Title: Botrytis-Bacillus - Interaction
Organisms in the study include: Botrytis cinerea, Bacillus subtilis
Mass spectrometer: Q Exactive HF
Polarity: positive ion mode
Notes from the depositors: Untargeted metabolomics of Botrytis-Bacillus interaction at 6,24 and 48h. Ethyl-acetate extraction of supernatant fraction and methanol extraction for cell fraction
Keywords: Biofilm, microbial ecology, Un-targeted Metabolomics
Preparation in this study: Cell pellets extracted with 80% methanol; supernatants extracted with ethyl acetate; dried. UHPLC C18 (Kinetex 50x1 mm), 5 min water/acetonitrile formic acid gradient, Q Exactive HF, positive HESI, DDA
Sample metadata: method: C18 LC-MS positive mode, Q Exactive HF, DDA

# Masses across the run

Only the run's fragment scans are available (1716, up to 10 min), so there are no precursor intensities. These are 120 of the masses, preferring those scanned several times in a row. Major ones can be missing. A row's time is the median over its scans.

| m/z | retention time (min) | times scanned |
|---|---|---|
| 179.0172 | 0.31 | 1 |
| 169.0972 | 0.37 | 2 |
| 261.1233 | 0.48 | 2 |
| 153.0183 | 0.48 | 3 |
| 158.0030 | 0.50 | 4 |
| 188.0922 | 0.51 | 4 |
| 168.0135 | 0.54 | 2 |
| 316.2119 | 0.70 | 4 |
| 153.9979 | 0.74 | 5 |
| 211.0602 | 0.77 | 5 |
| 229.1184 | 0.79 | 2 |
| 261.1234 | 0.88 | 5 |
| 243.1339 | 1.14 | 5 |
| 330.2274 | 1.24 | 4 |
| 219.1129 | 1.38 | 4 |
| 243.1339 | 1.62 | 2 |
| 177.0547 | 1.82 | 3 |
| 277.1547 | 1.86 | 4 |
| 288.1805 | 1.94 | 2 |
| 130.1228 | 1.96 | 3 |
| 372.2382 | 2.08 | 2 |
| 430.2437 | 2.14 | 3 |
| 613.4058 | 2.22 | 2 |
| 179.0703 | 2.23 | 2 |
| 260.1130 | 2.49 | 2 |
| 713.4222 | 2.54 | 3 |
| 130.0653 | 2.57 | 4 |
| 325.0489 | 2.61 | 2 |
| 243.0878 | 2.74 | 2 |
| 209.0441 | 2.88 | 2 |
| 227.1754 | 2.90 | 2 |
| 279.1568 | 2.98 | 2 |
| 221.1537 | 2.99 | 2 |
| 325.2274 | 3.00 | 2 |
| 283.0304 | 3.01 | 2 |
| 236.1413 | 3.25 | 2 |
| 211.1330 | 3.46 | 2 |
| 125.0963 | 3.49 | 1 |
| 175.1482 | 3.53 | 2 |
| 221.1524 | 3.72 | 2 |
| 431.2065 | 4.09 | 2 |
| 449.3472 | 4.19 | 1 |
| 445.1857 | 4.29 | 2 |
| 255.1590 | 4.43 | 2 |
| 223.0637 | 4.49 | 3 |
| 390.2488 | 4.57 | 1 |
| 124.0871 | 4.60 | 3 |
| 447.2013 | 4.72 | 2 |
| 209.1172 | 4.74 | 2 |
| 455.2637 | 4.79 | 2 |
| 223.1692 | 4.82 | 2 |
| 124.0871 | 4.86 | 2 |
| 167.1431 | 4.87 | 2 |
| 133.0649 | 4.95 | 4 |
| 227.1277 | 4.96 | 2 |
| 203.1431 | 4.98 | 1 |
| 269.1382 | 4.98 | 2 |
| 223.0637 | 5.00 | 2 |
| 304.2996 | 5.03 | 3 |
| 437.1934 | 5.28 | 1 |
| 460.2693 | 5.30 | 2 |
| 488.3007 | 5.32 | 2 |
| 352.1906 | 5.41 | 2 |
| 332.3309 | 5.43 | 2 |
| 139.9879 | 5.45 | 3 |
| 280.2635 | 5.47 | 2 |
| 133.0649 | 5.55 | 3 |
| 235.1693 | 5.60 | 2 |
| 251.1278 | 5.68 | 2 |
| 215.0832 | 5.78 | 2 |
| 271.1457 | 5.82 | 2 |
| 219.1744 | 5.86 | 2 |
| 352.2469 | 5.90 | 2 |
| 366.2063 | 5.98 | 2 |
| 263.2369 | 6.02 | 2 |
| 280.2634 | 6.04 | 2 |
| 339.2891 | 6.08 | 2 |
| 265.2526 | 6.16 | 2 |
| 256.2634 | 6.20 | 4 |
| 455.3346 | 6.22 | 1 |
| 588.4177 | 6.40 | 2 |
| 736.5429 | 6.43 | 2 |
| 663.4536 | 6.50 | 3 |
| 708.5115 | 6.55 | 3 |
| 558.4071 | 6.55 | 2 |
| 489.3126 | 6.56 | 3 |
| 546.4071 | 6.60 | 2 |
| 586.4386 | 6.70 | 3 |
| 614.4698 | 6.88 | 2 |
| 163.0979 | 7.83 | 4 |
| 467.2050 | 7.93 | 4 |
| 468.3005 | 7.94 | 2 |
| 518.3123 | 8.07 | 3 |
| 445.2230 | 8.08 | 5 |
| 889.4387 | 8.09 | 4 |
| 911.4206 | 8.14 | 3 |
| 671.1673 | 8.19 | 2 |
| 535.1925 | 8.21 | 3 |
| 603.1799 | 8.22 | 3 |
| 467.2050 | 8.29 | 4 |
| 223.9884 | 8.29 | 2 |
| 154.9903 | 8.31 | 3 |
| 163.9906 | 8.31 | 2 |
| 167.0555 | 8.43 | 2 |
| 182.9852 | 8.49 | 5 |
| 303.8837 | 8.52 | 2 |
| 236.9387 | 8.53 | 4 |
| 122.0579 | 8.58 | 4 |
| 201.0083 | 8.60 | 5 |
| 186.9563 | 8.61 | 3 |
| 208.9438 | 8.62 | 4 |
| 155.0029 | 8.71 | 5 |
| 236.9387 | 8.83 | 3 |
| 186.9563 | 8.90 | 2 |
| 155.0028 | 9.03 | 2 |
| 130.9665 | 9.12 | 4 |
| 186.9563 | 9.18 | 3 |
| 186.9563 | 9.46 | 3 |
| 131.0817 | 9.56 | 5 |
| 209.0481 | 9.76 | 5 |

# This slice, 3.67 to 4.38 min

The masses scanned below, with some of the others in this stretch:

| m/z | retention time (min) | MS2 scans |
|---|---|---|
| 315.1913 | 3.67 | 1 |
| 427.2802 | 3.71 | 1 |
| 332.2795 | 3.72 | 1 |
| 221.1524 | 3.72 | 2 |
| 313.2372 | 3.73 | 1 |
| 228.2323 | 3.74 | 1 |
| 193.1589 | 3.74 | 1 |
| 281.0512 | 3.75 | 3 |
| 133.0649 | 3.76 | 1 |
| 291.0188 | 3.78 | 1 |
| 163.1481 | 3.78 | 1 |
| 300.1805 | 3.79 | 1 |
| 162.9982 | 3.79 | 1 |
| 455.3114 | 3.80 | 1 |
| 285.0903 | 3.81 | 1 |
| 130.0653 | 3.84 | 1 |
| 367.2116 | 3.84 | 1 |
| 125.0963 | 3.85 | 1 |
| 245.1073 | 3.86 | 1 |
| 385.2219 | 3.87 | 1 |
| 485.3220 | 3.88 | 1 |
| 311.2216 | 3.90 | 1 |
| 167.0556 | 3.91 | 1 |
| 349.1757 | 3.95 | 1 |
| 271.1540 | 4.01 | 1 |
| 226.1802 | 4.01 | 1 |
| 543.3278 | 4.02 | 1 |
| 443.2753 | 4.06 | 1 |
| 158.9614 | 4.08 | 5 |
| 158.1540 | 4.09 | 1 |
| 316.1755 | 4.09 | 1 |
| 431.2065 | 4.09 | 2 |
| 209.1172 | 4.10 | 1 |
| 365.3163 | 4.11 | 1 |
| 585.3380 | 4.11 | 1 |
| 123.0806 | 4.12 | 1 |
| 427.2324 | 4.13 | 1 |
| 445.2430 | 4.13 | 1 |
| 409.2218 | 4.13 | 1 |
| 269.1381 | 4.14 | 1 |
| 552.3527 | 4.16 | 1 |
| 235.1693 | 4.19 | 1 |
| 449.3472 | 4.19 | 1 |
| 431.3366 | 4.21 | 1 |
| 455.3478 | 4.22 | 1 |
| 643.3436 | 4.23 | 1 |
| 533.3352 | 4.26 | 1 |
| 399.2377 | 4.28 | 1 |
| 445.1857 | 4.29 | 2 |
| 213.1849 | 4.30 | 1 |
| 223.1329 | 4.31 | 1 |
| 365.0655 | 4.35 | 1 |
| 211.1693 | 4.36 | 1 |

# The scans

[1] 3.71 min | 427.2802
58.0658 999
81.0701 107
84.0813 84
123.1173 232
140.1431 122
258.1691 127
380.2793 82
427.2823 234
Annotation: Ion C22H39N2O6+, likely [M+H]+ of C22H38N2O6; structure open. (p = 0.76).
Peak formulas, by exact mass: m/z 58.0658 C3H8N+; m/z 81.0701 C6H9+; m/z 84.0813 C5H10N+; m/z 123.1173 C9H15+; m/z 140.1431 C9H18N+; m/z 427.2823 C22H39N2O6+ (precursor)

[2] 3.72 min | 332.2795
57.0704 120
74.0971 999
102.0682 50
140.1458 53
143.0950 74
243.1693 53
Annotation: Ion formula C18H38NO4+; adduct and structure open. (p = 0.91).
Peak formulas, by exact mass: m/z 57.0704 C4H9+; m/z 74.0971 C4H12N+

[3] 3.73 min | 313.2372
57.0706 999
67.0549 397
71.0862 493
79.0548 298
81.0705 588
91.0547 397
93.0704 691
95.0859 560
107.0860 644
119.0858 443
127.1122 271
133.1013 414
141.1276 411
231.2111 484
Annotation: Ion formula C18H33O4+; adduct and structure open. (p = 1.00).
Peak formulas, by exact mass: m/z 57.0706 C4H9+; m/z 67.0549 C5H7+; m/z 71.0862 C5H11+; m/z 79.0548 C6H7+; m/z 81.0705 C6H9+; m/z 91.0547 C7H7+; m/z 93.0704 C7H9+; m/z 95.0859 C7H11+; m/z 107.0860 C8H11+; m/z 119.0858 C9H11+; m/z 127.1122 C8H15O+ (loss of C10H18O3); m/z 133.1013 C10H13+; m/z 141.1276 C9H17O+ (loss of C9H16O3); m/z 231.2111 C17H27+

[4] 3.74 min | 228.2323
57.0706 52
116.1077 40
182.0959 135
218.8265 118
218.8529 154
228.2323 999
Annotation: Tentative composition C14H30NO+.

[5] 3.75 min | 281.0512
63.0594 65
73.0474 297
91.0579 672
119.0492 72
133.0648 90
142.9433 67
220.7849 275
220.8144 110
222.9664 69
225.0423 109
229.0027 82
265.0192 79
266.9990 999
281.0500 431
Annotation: Reads as siloxane background ion. (p = 0.95)

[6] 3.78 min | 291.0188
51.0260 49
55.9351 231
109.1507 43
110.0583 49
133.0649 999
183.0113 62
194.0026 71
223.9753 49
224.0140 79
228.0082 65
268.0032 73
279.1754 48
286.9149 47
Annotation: Likely iron adduct ion: FeC13H12N2ONa+. (p = 0.62)

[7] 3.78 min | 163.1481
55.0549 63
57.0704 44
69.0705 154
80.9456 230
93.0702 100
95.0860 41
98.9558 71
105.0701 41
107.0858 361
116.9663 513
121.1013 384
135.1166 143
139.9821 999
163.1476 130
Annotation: Ion formula C12H19+; adduct and structure open. Much of the strong signal is not assigned to this ion.

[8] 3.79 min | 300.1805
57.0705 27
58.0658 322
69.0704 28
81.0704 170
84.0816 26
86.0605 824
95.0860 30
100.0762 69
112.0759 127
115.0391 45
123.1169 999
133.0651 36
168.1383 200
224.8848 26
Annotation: Ion formula C15H26NO5+; adduct and structure open. (p = 1.00).
Peak formulas, by exact mass: m/z 58.0658 C3H8N+; m/z 81.0704 C6H9+; m/z 86.0605 C4H8NO+; m/z 100.0762 C5H10NO+; m/z 112.0759 C6H10NO+ (loss of C9H16O4); m/z 115.0391 C5H7O3+ (loss of C10H19NO2); m/z 123.1169 C9H15+ (loss of C6H11NO5); m/z 168.1383 C10H18NO+ (loss of C5H8O4)

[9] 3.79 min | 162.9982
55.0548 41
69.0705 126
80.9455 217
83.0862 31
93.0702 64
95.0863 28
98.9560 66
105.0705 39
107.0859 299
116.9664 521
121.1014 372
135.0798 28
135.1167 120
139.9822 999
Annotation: Reads as inorganic or metal-containing ion. A better scan would help confirm this. (p = 0.78)

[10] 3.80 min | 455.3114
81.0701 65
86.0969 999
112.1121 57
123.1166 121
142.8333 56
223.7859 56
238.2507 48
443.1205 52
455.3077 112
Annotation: Tentative composition C24H43N2O6+. (p = 0.68).
Peak formulas, by exact mass: m/z 81.0701 C6H9+; m/z 86.0969 C5H12N+; m/z 112.1121 C7H14N+; m/z 123.1166 C9H15+; m/z 455.3077 C24H43N2O6+ (precursor)

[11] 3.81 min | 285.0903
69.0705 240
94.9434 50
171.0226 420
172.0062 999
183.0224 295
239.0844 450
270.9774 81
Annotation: Ion C12H17N2O4S+, likely [M+H]+ of C12H16N2O4S; structure open. (p = 0.94). Class: Carboxylic acids and derivatives.
Peak formulas, by exact mass: m/z 69.0705 C5H9+; m/z 171.0226 C6H7N2O2S+ (loss of C6H10O2); m/z 172.0062 C6H6NO3S+ (loss of C6H11NO); m/z 183.0224 C7H7N2O2S+ (loss of C5H10O2)

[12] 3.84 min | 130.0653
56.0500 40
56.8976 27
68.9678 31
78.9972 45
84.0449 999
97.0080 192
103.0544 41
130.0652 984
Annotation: Tentative composition C9H8N+. Much of the strong signal is not assigned to this ion.

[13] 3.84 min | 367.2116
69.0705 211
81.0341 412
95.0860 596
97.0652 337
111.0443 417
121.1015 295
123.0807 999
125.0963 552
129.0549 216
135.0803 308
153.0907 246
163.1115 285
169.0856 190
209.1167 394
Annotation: Ion C20H31O6+, likely [M+H]+ of C20H30O6; structure open. (p = 0.71).
Structure candidates, most likely first: Botcinin E, CCCCC(O)C=CC(=O)OC1C(C)OC2(C)C(O)C(C)C(=O)OC2C1C as [M+H-H2O]+, p=0.09; CCCCC(O)C=CC(=O)OC1C(C)OC2(CO)CC(C)C(=O)OC2C1C as [M+H-H2O]+, p=0.09; CCCC=CC=CC(=O)OC1C(C)OC2(C)C(O)C(C)C(=O)OC2C1C as [M+H]+ (in silico), p=0.08; Botcinins D, CCCCC(O)C=CC(=O)OC1C(C)OC2(C)C=C(C)C(=O)OC2C1C as [M+H]+, p=0.04; none of these, p=0.70
Peak formulas, by exact mass: m/z 69.0705 C5H9+; m/z 81.0341 C5H5O+; m/z 95.0860 C7H11+; m/z 97.0652 C6H9O+; m/z 111.0443 C6H7O2+; m/z 121.1015 C9H13+; m/z 123.0807 C8H11O+; m/z 125.0963 C8H13O+; m/z 129.0549 C6H9O3+; m/z 135.0803 C9H11O+; m/z 153.0907 C9H13O2+; m/z 163.1115 C11H15O+; m/z 169.0856 C9H13O3+ (loss of C11H18O3)

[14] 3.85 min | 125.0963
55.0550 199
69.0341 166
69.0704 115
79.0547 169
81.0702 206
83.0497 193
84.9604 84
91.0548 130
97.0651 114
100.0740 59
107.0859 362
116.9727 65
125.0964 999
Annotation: Ion formula C8H13O+; adduct and structure open. (p = 0.99).
Peak formulas, by exact mass: m/z 55.0550 C4H7+ (loss of C4H6O); m/z 69.0341 C4H5O+ (loss of C4H8); m/z 69.0704 C5H9+ (loss of C3H4O); m/z 79.0547 C6H7+ (loss of C2H6O); m/z 81.0702 C6H9+ (loss of C2H4O); m/z 83.0497 C5H7O+ (loss of C3H6); m/z 91.0548 C7H7+; m/z 97.0651 C6H9O+ (loss of C2H4); m/z 107.0859 C8H11+ (loss of H2O); m/z 125.0964 C8H13O+ (precursor)

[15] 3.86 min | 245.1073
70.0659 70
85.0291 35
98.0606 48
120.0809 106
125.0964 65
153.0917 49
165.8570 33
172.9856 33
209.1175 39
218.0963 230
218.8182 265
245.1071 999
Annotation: Precursor loses HCN to 218.0963. Small ions: 153.0917 C9H13O2+, 125.0964 C8H13O+, 120.0809 C8H10N+, 98.0606 C5H8NO+, 85.0291 C4H5O2+. Often a marker: 120.0809 (phenylalanine immonium); isomers are possible. No confident formula. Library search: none.

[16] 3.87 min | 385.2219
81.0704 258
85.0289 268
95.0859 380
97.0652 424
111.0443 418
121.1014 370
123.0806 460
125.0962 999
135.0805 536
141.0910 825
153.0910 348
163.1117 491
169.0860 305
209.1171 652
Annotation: Ion C20H33O7+, likely [M+H]+ of C20H32O7; structure open. (p = 0.95).
Structure candidates for C20H32O7 [M+H]+, most likely first: CCCCC(O)C=CC(=O)OC1C(C)OC2(CO)CC(C)C(=O)OC2C1C, p=0.11; Botcinin E, CCCCC(O)C=CC(=O)OC1C(C)OC2(C)C(O)C(C)C(=O)OC2C1C, p=0.07; none of these, p=0.82
Peak formulas, by exact mass: m/z 81.0704 C6H9+; m/z 85.0289 C4H5O2+; m/z 95.0859 C7H11+; m/z 97.0652 C6H9O+; m/z 111.0443 C6H7O2+; m/z 121.1014 C9H13+; m/z 123.0806 C8H11O+; m/z 125.0962 C8H13O+; m/z 135.0805 C9H11O+; m/z 141.0910 C8H13O2+; m/z 153.0910 C9H13O2+; m/z 163.1117 C11H15O+; m/z 169.0860 C9H13O3+; m/z 209.1171 C12H17O3+ (loss of C8H16O4)

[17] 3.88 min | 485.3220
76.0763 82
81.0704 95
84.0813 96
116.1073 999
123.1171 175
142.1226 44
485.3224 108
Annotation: Tentative composition C25H45N2O7+. (p = 0.76).
Peak formulas, by exact mass: m/z 76.0763 C3H10NO+; m/z 81.0704 C6H9+; m/z 84.0813 C5H10N+; m/z 116.1073 C6H14NO+; m/z 123.1171 C9H15+; m/z 142.1226 C8H16NO+; m/z 485.3224 C25H45N2O7+ (precursor)

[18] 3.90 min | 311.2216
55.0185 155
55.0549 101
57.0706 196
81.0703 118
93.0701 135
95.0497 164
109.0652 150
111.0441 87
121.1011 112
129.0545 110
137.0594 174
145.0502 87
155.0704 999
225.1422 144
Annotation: Ion formula C18H31O4+; adduct and structure open. (p = 1.00).
Peak formulas, by exact mass: m/z 55.0185 C3H3O+; m/z 55.0549 C4H7+; m/z 57.0706 C4H9+; m/z 81.0703 C6H9+; m/z 93.0701 C7H9+; m/z 95.0497 C6H7O+; m/z 109.0652 C7H9O+; m/z 111.0441 C6H7O2+; m/z 121.1011 C9H13+ (loss of C9H18O4); m/z 129.0545 C6H9O3+ (loss of C12H22O); m/z 137.0594 C8H9O2+ (loss of C10H22O2); m/z 145.0502 C6H9O4+ (loss of C12H22); m/z 155.0704 C8H11O3+ (loss of C10H20O)

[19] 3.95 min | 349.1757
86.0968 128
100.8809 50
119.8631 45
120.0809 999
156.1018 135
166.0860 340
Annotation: Ion C18H25N2O5+, likely [M+H]+ of C18H24N2O5; structure open. (p = 0.90).
Peak formulas, by exact mass: m/z 86.0968 C5H12N+; m/z 120.0809 C8H10N+; m/z 156.1018 C8H14NO2+ (loss of C10H11NO3); m/z 166.0860 C9H12NO2+ (loss of C9H13NO3)

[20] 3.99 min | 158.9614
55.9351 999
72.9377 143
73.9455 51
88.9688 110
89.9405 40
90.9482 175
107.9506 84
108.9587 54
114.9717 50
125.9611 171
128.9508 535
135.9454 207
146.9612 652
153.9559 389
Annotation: Reads as salt cluster ion. (p = 0.80)

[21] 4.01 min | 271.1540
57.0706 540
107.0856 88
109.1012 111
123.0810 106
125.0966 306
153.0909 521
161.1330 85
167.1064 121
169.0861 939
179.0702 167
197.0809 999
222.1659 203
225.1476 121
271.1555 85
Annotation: Ion C14H23O5+, likely [M+H]+ of C14H22O5; structure open. (p = 0.86).
Peak formulas, by exact mass: m/z 57.0706 C4H9+; m/z 107.0856 C8H11+ (loss of C6H12O5); m/z 109.1012 C8H13+ (loss of C6H10O5); m/z 123.0810 C8H11O+ (loss of C6H12O4); m/z 125.0966 C8H13O+ (loss of C6H10O4); m/z 153.0909 C9H13O2+ (loss of C5H10O3); m/z 161.1330 C12H17+ (loss of C2H6O5); m/z 167.1064 C10H15O2+ (loss of C4H8O3); m/z 169.0861 C9H13O3+ (loss of C5H10O2); m/z 197.0809 C10H13O4+ (loss of C4H10O); m/z 271.1555 C14H23O5+ (precursor)

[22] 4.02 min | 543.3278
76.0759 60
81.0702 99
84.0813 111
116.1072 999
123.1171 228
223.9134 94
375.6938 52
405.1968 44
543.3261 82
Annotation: Formula candidates: C27H47N2O9+ 0.77. Under C27H47N2O9+: fragments: 123.1171 C9H15+, 116.1072 C6H14NO+, 84.0813 C5H10N+, 81.0702 C6H9+, 76.0759 C3H10NO+. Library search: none.

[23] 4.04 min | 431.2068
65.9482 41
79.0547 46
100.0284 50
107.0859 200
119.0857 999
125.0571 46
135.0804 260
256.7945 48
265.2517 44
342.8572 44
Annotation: Ion formula C24H31O7+; adduct and structure open. (p = 0.98).
Peak formulas, by exact mass: m/z 79.0547 C6H7+; m/z 107.0859 C8H11+; m/z 119.0857 C9H11+; m/z 135.0804 C9H11O+

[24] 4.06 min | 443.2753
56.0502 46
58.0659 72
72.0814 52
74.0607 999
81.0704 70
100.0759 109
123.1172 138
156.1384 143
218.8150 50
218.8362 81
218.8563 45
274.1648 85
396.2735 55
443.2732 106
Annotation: Ion C22H39N2O7+, likely [M+H]+ of C22H38N2O7; structure open. (p = 0.77).
Peak formulas, by exact mass: m/z 56.0502 C3H6N+; m/z 58.0659 C3H8N+; m/z 72.0814 C4H10N+; m/z 74.0607 C3H8NO+; m/z 81.0704 C6H9+; m/z 100.0759 C5H10NO+; m/z 123.1172 C9H15+; m/z 156.1384 C9H18NO+; m/z 274.1648 C13H24NO5+ (loss of C9H15NO2); m/z 443.2732 C22H39N2O7+ (precursor)

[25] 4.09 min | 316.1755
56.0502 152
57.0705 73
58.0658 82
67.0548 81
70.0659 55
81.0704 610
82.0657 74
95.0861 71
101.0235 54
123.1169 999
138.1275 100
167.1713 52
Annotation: Ion formula C15H26NO6+; adduct and structure open. (p = 1.00).
Peak formulas, by exact mass: m/z 56.0502 C3H6N+; m/z 57.0705 C4H9+; m/z 58.0658 C3H8N+; m/z 67.0548 C5H7+; m/z 70.0659 C4H8N+; m/z 81.0704 C6H9+; m/z 82.0657 C5H8N+; m/z 95.0861 C7H11+; m/z 101.0235 C4H5O3+; m/z 123.1169 C9H15+ (loss of C6H11NO6); m/z 138.1275 C9H16N+ (loss of C6H10O6)

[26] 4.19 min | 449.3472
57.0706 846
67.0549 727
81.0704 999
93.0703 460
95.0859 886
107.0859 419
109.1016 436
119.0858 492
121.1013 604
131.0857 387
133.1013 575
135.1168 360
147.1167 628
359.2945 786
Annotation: Ion formula C24H49O7+; adduct and structure open. Another ion of the same compound would help confirm this. (p = 0.94).
Peak formulas, by exact mass: m/z 57.0706 C4H9+; m/z 67.0549 C5H7+; m/z 81.0704 C6H9+; m/z 93.0703 C7H9+; m/z 95.0859 C7H11+; m/z 107.0859 C8H11+; m/z 109.1016 C8H13+; m/z 119.0858 C9H11+; m/z 121.1013 C9H13+; m/z 131.0857 C10H11+; m/z 133.1013 C10H13+; m/z 135.1168 C10H15+; m/z 147.1167 C11H15+; m/z 359.2945 C24H39O2+

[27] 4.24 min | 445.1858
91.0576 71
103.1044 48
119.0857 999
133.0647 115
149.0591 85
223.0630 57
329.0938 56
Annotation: Ion formula C24H29O8+; adduct and structure open. (p = 0.93).
Peak formulas, by exact mass: m/z 119.0857 C9H11+; m/z 133.0647 C9H9O+

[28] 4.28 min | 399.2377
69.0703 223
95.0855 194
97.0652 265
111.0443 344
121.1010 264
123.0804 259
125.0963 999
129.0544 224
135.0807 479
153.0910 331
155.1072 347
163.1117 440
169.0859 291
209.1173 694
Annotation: Tentative composition C21H35O7+. (p = 0.84).
Peak formulas, by exact mass: m/z 69.0703 C5H9+; m/z 95.0855 C7H11+; m/z 97.0652 C6H9O+; m/z 111.0443 C6H7O2+; m/z 121.1010 C9H13+; m/z 123.0804 C8H11O+; m/z 125.0963 C8H13O+; m/z 129.0544 C6H9O3+; m/z 135.0807 C9H11O+; m/z 153.0910 C9H13O2+; m/z 155.1072 C9H15O2+; m/z 163.1117 C11H15O+; m/z 169.0859 C9H13O3+; m/z 209.1173 C12H17O3+ (loss of C9H18O4)

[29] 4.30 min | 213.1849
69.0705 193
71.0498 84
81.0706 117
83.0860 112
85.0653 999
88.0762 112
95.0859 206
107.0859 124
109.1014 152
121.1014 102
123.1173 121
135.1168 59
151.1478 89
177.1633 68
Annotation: Ion formula C13H25O2+; adduct and structure open. (p = 1.00).
Peak formulas, by exact mass: m/z 69.0705 C5H9+ (loss of C8H16O2); m/z 71.0498 C4H7O+ (loss of C9H18O); m/z 81.0706 C6H9+ (loss of C7H16O2); m/z 83.0860 C6H11+ (loss of C7H14O2); m/z 85.0653 C5H9O+ (loss of C8H16O); m/z 95.0859 C7H11+ (loss of C6H14O2); m/z 107.0859 C8H11+; m/z 109.1014 C8H13+ (loss of C5H12O2); m/z 123.1173 C9H15+ (loss of C4H10O2); m/z 135.1168 C10H15+; m/z 151.1478 C11H19+ (loss of C2H6O2)

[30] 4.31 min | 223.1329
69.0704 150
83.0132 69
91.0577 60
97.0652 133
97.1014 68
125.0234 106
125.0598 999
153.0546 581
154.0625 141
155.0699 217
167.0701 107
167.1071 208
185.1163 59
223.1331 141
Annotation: Ion C13H19O3+, likely [M+H]+ of C13H18O3; structure open. (p = 0.84). Class: Pyrans.
Structure candidates for C13H18O3 [M+H]+, most likely first: CC=C(C)CC(C)c1cc(O)c(C)c(=O)o1 (in silico), p=0.11; none of these, p=0.89
Peak formulas, by exact mass: m/z 69.0704 C5H9+ (loss of C8H10O3); m/z 83.0132 C4H3O2+ (loss of C9H16O); m/z 97.0652 C6H9O+ (loss of C7H10O2); m/z 97.1014 C7H13+ (loss of C6H6O3); m/z 125.0234 C6H5O3+ (loss of C7H14); m/z 125.0598 C7H9O2+ (loss of C6H10O); m/z 153.0546 C8H9O3+ (loss of C5H10); m/z 154.0625 C8H10O3+•; m/z 155.0699 C8H11O3+ (loss of C5H8); m/z 167.0701 C9H11O3+ (loss of C4H8); m/z 167.1071 C10H15O2+ (loss of C3H4O); m/z 223.1331 C13H19O3+ (precursor)

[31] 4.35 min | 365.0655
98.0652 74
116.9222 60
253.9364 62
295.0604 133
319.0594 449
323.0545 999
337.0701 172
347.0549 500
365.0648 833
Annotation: Ion formula C20H13O7+; adduct and structure open.

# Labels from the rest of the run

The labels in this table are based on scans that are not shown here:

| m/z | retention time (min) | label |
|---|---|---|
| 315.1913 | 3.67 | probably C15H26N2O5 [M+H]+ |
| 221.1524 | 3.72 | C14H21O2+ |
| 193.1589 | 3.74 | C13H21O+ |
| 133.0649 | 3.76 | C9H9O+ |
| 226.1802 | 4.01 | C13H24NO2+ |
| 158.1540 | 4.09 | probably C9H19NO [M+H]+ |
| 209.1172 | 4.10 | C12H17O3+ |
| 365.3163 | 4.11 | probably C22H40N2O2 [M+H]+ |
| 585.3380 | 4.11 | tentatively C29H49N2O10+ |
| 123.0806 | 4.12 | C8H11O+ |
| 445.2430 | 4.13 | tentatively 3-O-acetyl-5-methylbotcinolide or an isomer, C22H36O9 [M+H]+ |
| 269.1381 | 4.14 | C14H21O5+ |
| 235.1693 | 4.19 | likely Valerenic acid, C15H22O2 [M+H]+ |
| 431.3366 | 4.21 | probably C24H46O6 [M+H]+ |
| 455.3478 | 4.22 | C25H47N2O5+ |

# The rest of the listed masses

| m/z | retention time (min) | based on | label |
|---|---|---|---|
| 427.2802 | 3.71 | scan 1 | probably C22H38N2O6 [M+H]+ |
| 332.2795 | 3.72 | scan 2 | C18H38NO4+ |
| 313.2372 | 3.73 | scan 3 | C18H33O4+ |
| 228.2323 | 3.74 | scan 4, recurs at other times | tentatively C14H30NO+ (perhaps background, or a peak's tail) |
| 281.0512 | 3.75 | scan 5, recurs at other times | probably a siloxane background ion (perhaps background, or a peak's tail) |
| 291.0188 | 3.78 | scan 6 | probably an iron adduct ion |
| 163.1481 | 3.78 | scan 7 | probably C12H19+ (the spectrum may be mixed) |
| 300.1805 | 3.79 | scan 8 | C15H26NO5+ |
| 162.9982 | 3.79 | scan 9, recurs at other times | probably an inorganic or metal-containing ion (perhaps background, or a peak's tail) |
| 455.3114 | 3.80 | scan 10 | tentatively C24H43N2O6+ |
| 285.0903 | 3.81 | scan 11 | probably C12H16N2O4S [M+H]+ |
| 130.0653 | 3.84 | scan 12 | tentatively C9H8N+ (the spectrum may be mixed) |
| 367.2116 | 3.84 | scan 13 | probably C20H30O6 [M+H]+ |
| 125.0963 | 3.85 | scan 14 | C8H13O+ |
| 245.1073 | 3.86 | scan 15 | unlabelled |
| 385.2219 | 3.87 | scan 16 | probably C20H32O7 [M+H]+ |
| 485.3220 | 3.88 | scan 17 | tentatively C25H45N2O7+ |
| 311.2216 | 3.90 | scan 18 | C18H31O4+ |
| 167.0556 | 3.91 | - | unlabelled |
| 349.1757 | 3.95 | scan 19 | probably C18H24N2O5 [M+H]+ |
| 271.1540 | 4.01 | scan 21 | probably C14H22O5 [M+H]+ |
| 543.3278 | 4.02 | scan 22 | unlabelled |
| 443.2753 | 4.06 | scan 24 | probably C22H38N2O7 [M+H]+ |
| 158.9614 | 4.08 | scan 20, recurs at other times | probably a salt cluster ion (perhaps background, or a peak's tail) |
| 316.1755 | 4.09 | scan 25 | C15H26NO6+ |
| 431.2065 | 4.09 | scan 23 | C24H31O7+ |
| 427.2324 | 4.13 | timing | probably [M+H-H2O]+ of the molecule that gives 445.2430 (tentatively 3-O-acetyl-5-methylbotcinolide or an isomer) |
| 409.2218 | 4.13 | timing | probably [M+H-2H2O]+ of the molecule that gives 445.2430 (tentatively 3-O-acetyl-5-methylbotcinolide or an isomer) |
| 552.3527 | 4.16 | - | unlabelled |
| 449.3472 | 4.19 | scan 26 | probably C24H49O7+ |
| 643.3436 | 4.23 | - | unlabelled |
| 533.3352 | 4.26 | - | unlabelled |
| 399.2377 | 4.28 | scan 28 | tentatively C21H35O7+ |
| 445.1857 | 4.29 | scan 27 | C24H29O8+ |
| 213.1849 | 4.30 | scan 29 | C13H25O2+ |
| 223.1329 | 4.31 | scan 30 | probably C13H18O3 [M+H]+ |
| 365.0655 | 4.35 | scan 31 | probably C20H13O7+ |
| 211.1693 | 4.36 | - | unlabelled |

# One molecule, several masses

- At 4.13 min, 3 masses probably come from one molecule, tentatively 3-O-acetyl-5-methylbotcinolide or an isomer (C22H36O9): 445.2430 [M+H]+, 427.2324 [M+H-H2O]+ and 409.2218 [M+H-2H2O]+.